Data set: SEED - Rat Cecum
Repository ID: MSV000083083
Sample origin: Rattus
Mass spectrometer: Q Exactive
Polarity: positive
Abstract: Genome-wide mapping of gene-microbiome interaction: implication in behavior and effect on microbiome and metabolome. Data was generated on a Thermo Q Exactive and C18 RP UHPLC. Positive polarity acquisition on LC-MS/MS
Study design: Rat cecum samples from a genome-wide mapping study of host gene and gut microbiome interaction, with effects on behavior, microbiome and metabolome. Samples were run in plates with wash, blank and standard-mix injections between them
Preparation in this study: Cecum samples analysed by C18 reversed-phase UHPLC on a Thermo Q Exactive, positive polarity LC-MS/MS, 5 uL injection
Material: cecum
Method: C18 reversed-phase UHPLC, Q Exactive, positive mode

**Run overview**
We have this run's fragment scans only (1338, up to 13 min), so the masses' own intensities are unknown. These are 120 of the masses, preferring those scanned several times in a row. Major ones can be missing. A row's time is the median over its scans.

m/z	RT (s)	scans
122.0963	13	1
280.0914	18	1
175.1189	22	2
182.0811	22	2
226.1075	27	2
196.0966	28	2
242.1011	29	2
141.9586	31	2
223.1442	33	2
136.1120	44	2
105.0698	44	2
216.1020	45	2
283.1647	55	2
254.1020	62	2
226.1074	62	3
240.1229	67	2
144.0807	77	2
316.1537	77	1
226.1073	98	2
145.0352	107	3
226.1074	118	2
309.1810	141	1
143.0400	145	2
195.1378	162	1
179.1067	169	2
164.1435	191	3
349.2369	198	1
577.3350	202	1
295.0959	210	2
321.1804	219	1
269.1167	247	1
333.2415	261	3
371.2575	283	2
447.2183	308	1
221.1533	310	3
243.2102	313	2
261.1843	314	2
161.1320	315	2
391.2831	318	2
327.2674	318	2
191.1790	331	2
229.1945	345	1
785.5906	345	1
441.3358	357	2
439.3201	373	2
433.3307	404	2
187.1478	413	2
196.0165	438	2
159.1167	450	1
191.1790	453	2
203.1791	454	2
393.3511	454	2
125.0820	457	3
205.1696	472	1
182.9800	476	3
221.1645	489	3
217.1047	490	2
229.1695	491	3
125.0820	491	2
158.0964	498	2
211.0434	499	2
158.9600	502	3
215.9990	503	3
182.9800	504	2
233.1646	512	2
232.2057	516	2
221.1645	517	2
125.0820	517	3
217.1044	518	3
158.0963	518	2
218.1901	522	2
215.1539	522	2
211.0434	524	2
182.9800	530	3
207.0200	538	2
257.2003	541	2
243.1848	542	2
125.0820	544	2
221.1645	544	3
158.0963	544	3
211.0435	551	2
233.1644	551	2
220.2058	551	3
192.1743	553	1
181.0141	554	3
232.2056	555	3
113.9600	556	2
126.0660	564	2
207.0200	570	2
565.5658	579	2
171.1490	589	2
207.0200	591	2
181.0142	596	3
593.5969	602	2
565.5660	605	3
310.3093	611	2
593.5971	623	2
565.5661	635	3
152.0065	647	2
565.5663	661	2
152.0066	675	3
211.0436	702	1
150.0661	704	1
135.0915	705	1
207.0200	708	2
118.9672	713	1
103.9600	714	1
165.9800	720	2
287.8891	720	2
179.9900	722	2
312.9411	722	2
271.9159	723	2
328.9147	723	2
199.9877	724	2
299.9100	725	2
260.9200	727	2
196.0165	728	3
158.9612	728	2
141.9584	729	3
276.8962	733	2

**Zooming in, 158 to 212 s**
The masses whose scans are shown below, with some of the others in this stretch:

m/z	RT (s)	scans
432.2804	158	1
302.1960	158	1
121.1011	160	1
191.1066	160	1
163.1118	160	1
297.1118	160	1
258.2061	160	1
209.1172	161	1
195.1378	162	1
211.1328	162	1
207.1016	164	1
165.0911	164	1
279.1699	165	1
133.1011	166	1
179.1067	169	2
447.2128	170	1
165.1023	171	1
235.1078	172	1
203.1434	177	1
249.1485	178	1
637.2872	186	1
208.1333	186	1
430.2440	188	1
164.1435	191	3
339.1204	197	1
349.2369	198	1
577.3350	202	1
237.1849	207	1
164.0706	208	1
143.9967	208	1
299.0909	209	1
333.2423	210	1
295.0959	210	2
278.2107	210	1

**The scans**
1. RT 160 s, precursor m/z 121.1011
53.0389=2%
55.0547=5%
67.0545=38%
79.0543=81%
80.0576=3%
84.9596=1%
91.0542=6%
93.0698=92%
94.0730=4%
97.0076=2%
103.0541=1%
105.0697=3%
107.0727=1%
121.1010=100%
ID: Composition C9H13+; not identified further. May be an in-source fragment. Confidence 1.00.
Peaks:
121.1010 = precursor
93.0698 = C7H9+ (C2H4 lost)
91.0542 = C7H7+ (C2H6 lost)
79.0543 = C6H7+ (C3H6 lost)
67.0545 = C5H7+ (C4H6 lost)
55.0547 = C4H7+ (C5H6 lost)

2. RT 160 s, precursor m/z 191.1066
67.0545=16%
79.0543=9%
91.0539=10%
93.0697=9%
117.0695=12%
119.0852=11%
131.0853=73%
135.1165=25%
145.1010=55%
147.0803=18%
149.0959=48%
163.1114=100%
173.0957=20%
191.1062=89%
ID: Composition C12H15O2+; not identified further. Confidence 1.00.
Peaks:
191.1062 = precursor
173.0957 = C12H13O+ (H2O lost)
163.1114 = C11H15O+ (CO lost)
149.0959 = C10H13O+ (C2H2O lost)
147.0803 = C10H11O+ (C2H4O lost)
145.1010 = C11H13+ (CH2O2 lost)
135.1165 = C10H15+ (C2O2 lost)
131.0853 = C10H11+ (C2H4O2 lost)
119.0852 = C9H11+ (C3H4O2 lost)
117.0695 = C9H9+ (C3H6O2 lost)
93.0697 = C7H9+ (C5H6O2 lost)
91.0539 = C7H7+
79.0543 = C6H7+
67.0545 = C5H7+

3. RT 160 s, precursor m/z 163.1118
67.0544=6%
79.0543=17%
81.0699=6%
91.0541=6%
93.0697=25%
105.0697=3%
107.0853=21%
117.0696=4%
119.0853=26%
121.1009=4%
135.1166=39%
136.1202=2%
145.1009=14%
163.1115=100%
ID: Composition C11H15O+; not identified further. Confidence 1.00.
Peaks:
163.1115 = precursor
145.1009 = C11H13+ (H2O lost)
135.1166 = C10H15+ (CO lost)
121.1009 = C9H13+ (C2H2O lost)
119.0853 = C9H11+ (C2H4O lost)
117.0696 = C9H9+ (C2H6O lost)
107.0853 = C8H11+ (C3H4O lost)
105.0697 = C8H9+ (C3H6O lost)
93.0697 = C7H9+ (C4H6O lost)
91.0541 = C7H7+ (C4H8O lost)
81.0699 = C6H9+ (C5H6O lost)
79.0543 = C6H7+ (C5H8O lost)
67.0544 = C5H7+ (C6H8O lost)

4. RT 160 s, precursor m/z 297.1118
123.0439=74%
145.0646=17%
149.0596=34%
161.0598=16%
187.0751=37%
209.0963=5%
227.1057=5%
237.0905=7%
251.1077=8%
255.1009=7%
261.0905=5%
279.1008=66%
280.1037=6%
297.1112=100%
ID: Composition C18H17O4+; not identified further. Confidence 1.00.
Peaks:
297.1112 = precursor
279.1008 = C18H15O3+ (H2O lost)
261.0905 = C18H13O2+ (2 H2O lost)
255.1009 = C16H15O3+ (C2H2O lost)
237.0905 = C16H13O2+ (C2H4O2 lost)
227.1057 = C15H15O2+ (C3H2O2 lost)
209.0963 = C15H13O+ (C3H4O3 lost)
187.0751 = C12H11O2+
161.0598 = C10H9O2+
149.0596 = C9H9O2+
145.0646 = C10H9O+
123.0439 = C7H7O2+

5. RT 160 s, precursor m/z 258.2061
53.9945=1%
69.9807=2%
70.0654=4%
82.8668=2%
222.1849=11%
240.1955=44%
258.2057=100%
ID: Likely formula C14H27NO3 ([M+H]+, ion C14H28NO3+). Confidence 0.94.
Possible structures for C14H27NO3 [M+H]+ (probability):
CC1NC(CCCCCCCC(=O)O)CCC1O (0.21)
not listed (0.79)
Peaks:
258.2057 = precursor
240.1955 = C14H26NO2+ (H2O lost)
222.1849 = C14H24NO+ (2 H2O lost)
70.0654 = C4H8N+

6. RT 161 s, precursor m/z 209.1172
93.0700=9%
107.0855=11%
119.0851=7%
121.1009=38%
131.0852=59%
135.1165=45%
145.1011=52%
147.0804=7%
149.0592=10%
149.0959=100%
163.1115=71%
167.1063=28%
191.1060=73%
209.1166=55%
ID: [M+H-H2O]+ of C12H18O4; a weak lead is 12-hydroxyjasmonic acid, O=C(O)CC1CCC(=O)C1CC=CCCO or something close to it. Confidence 0.62.
Possible structures for C12H18O4 [M+H-H2O]+ (probability):
12-hydroxyjasmonic acid, O=C(O)CC1CCC(=O)C1CC=CCCO (0.22)
4'-hydroxyjasmonic acid, CC(O)C=CCC1C(=O)CCC1CC(=O)O (0.06)
not listed (0.72)
Peaks:
209.1166 = precursor
191.1060 = C12H15O2+ (H2O lost)
167.1063 = C10H15O2+ (C2H2O lost)
163.1115 = C11H15O+ (CH2O2 lost)
149.0959 = C10H13O+ (C2H4O2 lost)
149.0592 = C9H9O2+ (C3H8O lost)
147.0804 = C10H11O+ (C2H6O2 lost)
145.1011 = C11H13+ (CH2O2 + H2O lost)
135.1165 = C10H15+ (C2H2O3 lost)
131.0852 = C10H11+ (C2H6O3 lost)
121.1009 = C9H13+ (C3H4O3 lost)
119.0851 = C9H11+ (C3H6O3 lost)
107.0855 = C8H11+
93.0700 = C7H9+

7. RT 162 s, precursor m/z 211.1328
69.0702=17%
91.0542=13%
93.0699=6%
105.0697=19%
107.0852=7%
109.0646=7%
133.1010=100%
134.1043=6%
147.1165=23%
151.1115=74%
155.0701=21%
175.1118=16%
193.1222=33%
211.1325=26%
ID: Neutral formula C12H18O3 ([M+H]+); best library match Jasmonic acid, SMILES CCC=CCC1C(=O)CCC1CC(=O)O. A positional isomer or stereoisomer could give the same spectrum. Class: Lipids and lipid-like molecules / Fatty Acyls.
Peaks:
211.1325 = precursor
193.1222 = C12H17O2+ (H2O lost)
175.1118 = C12H15O+ (2 H2O lost)
155.0701 = C8H11O3+ from *CC1C(=O)CCC1CC(=O)O
151.1115 = C10H15O+ from *C1CCC(=O)C1CC=CCC
147.1165 = C11H15+ (CH2O2 + H2O lost)
133.1010 = C10H13+ (C2H6O3 lost)
109.0646 = C7H9O+
107.0852 = C8H11+
105.0697 = C8H9+
93.0699 = C7H9+
91.0542 = C7H7+
69.0702 = C5H9+ from *CC=CCC

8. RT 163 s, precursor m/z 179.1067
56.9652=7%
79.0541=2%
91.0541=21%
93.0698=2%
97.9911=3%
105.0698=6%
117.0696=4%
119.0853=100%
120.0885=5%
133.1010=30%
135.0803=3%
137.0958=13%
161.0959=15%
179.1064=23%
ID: Level 3: related to the [M+H-H2O]+ ion of 3-hydroxy-4,6-nonadienoic acid, CCC=CC=CC(O)CC(=O)O, with +C2H2 (+26.0157 Da). Ion formula C11H15O2+. Likely change: C2H2 more (two carbons and a double bond). The scaffold is a hypothesis.
Peaks:
179.1064 = precursor
161.0959 = C11H13O+ (H2O lost)
137.0958 = C9H13O+ (C2H2O lost)
135.0803 = C9H11O+ (C2H4O lost)
133.1010 = C10H13+ (CH2O2 lost)
119.0853 = C9H11+ (C2H4O2 lost)
117.0696 = C9H9+ (C2H6O2 lost)
105.0698 = C8H9+ (C3H6O2 lost)
93.0698 = C7H9+ (C4H6O2 lost)
91.0541 = C7H7+ (C4H8O2 lost)
79.0541 = C6H7+

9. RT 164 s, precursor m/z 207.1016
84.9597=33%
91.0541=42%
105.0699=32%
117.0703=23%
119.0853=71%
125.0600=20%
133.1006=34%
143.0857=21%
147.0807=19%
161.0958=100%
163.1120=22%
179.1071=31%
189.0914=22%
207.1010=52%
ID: Composition C12H15O3+; not identified further. Confidence 1.00.
Possible structures for C12H14O3 [M+H]+ (probability):
4-methyl-2-oxatricyclo[6.3.1.04,12]dodec-7-ene-3,9-dione, CC12CCC=C3C(=O)CCC(OC1=O)C32 (0.08)
3a,4,5,6,9,10-hexahydro-1H-benzo[d][1]benzofuran-2,8-dione, O=C1C=C2CCCC3OC(=O)CC23CC1 (0.08)
CC12CCC(=O)C1C1(C=CC(=O)O1)CC2 (0.06)
not listed (0.78)
Peaks:
207.1010 = precursor
189.0914 = C12H13O2+ (H2O lost)
179.1071 = C11H15O2+ (CO lost)
163.1120 = C11H15O+ (CO2 lost)
161.0958 = C11H13O+ (CH2O2 lost)
147.0807 = C10H11O+ (C2H4O2 lost)
143.0857 = C11H11+ (CH2O2 + H2O lost)
133.1006 = C10H13+ (C2H2O3 lost)
125.0600 = C7H9O2+ (C5H6O lost)
119.0853 = C9H11+ (C3H4O3 lost)
117.0703 = C9H9+ (C3H6O3 lost)
105.0699 = C8H9+
91.0541 = C7H7+

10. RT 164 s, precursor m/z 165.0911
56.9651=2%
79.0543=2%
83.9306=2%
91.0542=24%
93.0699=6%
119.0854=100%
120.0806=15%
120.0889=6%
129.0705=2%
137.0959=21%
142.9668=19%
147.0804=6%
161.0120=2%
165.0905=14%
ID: Precursor ion composition C10H13O2+; no structure assigned.
Peaks:
165.0905 = precursor
147.0804 = C10H11O+ (H2O lost)
137.0959 = C9H13O+ (CO lost)
119.0854 = C9H11+ (CH2O2 lost)
93.0699 = C7H9+ (C3H4O2 lost)
91.0542 = C7H7+ (C3H6O2 lost)

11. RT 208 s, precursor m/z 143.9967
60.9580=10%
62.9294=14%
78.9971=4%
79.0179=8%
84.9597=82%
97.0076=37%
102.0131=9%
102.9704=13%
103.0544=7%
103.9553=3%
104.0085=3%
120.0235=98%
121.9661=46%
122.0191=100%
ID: Low-mass fragments fit 79.0179 C5H3O+. No formula scored well. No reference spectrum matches.

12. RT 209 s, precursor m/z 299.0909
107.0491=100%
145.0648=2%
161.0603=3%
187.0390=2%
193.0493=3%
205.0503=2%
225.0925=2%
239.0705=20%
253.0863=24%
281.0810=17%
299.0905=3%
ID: Likely formula C17H14O5 ([M+H]+, ion C17H15O5+). Confidence 0.86.
Possible structures for C17H14O5 [M+H]+ (probability):
O=C1C=C(c2ccc(O)cc2O)C(Cc2ccc(O)cc2)O1 (0.49)
O=C(O)C=C1c2ccc(O)cc2OC1Cc1ccc(O)cc1 (0.04)
O=C1OC(Cc2ccc(O)cc2)C(c2ccc(O)cc2)=C1O (0.03)
not listed (0.44)
Peaks:
299.0905 = precursor
281.0810 = C17H13O4+ (H2O lost)
253.0863 = C16H13O3+ (CH2O2 lost)
239.0705 = C15H11O3+ (C2H4O2 lost)
107.0491 = C7H7O+

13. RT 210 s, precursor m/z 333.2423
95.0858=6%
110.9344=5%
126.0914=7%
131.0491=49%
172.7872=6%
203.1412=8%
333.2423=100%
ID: Likely formula C21H32O3 ([M+H]+, ion C21H33O3+). Confidence 0.70.
Possible structures for C21H32O3 [M+H]+ (probability):
oxymetholone, CC12CC(=CO)C(=O)CC1CCC1C2CCC2(C)C1CCC2(C)O (0.15)
5-(4-hexoxyphenyl)-3-pentyloxolan-2-one, CCCCCCOc1ccc(C2CC(CCCCC)C(=O)O2)cc1 (0.04)
not listed (0.81)
Peaks:
333.2423 = precursor
131.0491 = C9H7O+
95.0858 = C7H11+

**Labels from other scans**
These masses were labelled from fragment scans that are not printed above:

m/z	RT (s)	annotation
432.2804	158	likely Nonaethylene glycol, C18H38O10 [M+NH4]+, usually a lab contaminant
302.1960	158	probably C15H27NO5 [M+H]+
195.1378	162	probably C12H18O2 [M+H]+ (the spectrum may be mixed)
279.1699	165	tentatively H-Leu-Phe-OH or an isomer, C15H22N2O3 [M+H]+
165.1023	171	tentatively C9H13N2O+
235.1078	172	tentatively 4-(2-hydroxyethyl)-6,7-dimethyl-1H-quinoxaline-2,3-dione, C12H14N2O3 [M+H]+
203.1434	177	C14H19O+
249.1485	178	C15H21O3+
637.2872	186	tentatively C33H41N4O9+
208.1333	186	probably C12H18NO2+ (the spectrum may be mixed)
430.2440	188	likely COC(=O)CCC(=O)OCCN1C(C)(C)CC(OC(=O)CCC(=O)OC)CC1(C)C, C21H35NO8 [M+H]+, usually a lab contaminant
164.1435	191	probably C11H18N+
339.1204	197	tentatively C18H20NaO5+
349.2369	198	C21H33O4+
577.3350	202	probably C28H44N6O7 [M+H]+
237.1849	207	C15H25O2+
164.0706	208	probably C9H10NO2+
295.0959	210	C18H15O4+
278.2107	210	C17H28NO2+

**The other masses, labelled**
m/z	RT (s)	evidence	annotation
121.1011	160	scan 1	C9H13+
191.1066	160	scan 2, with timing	probably [M+H-2H2O]+ of the molecule that gives 209.1172 (tentatively 12-hydroxyjasmonic acid or an isomer)
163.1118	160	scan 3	C11H15O+
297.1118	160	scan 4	C18H17O4+
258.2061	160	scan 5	probably C14H27NO3 [M+H]+
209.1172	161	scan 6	tentatively 12-hydroxyjasmonic acid or an isomer, C12H18O4 [M+H-H2O]+
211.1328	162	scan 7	putatively Jasmonic acid, C12H18O3 [M+H]+
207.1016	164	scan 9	C12H15O3+
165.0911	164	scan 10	C10H13O2+
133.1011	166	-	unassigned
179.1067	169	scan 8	C11H15O2+
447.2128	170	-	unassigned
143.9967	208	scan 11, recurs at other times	unassigned (perhaps background, or a peak's tail)
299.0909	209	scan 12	probably C17H14O5 [M+H]+
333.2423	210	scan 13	probably C21H32O3 [M+H]+

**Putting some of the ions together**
- At 161 s, 2 masses probably come from one molecule, tentatively 12-hydroxyjasmonic acid or an isomer (C12H18O4): 209.1172 [M+H-H2O]+ and 191.1066 [M+H-2H2O]+.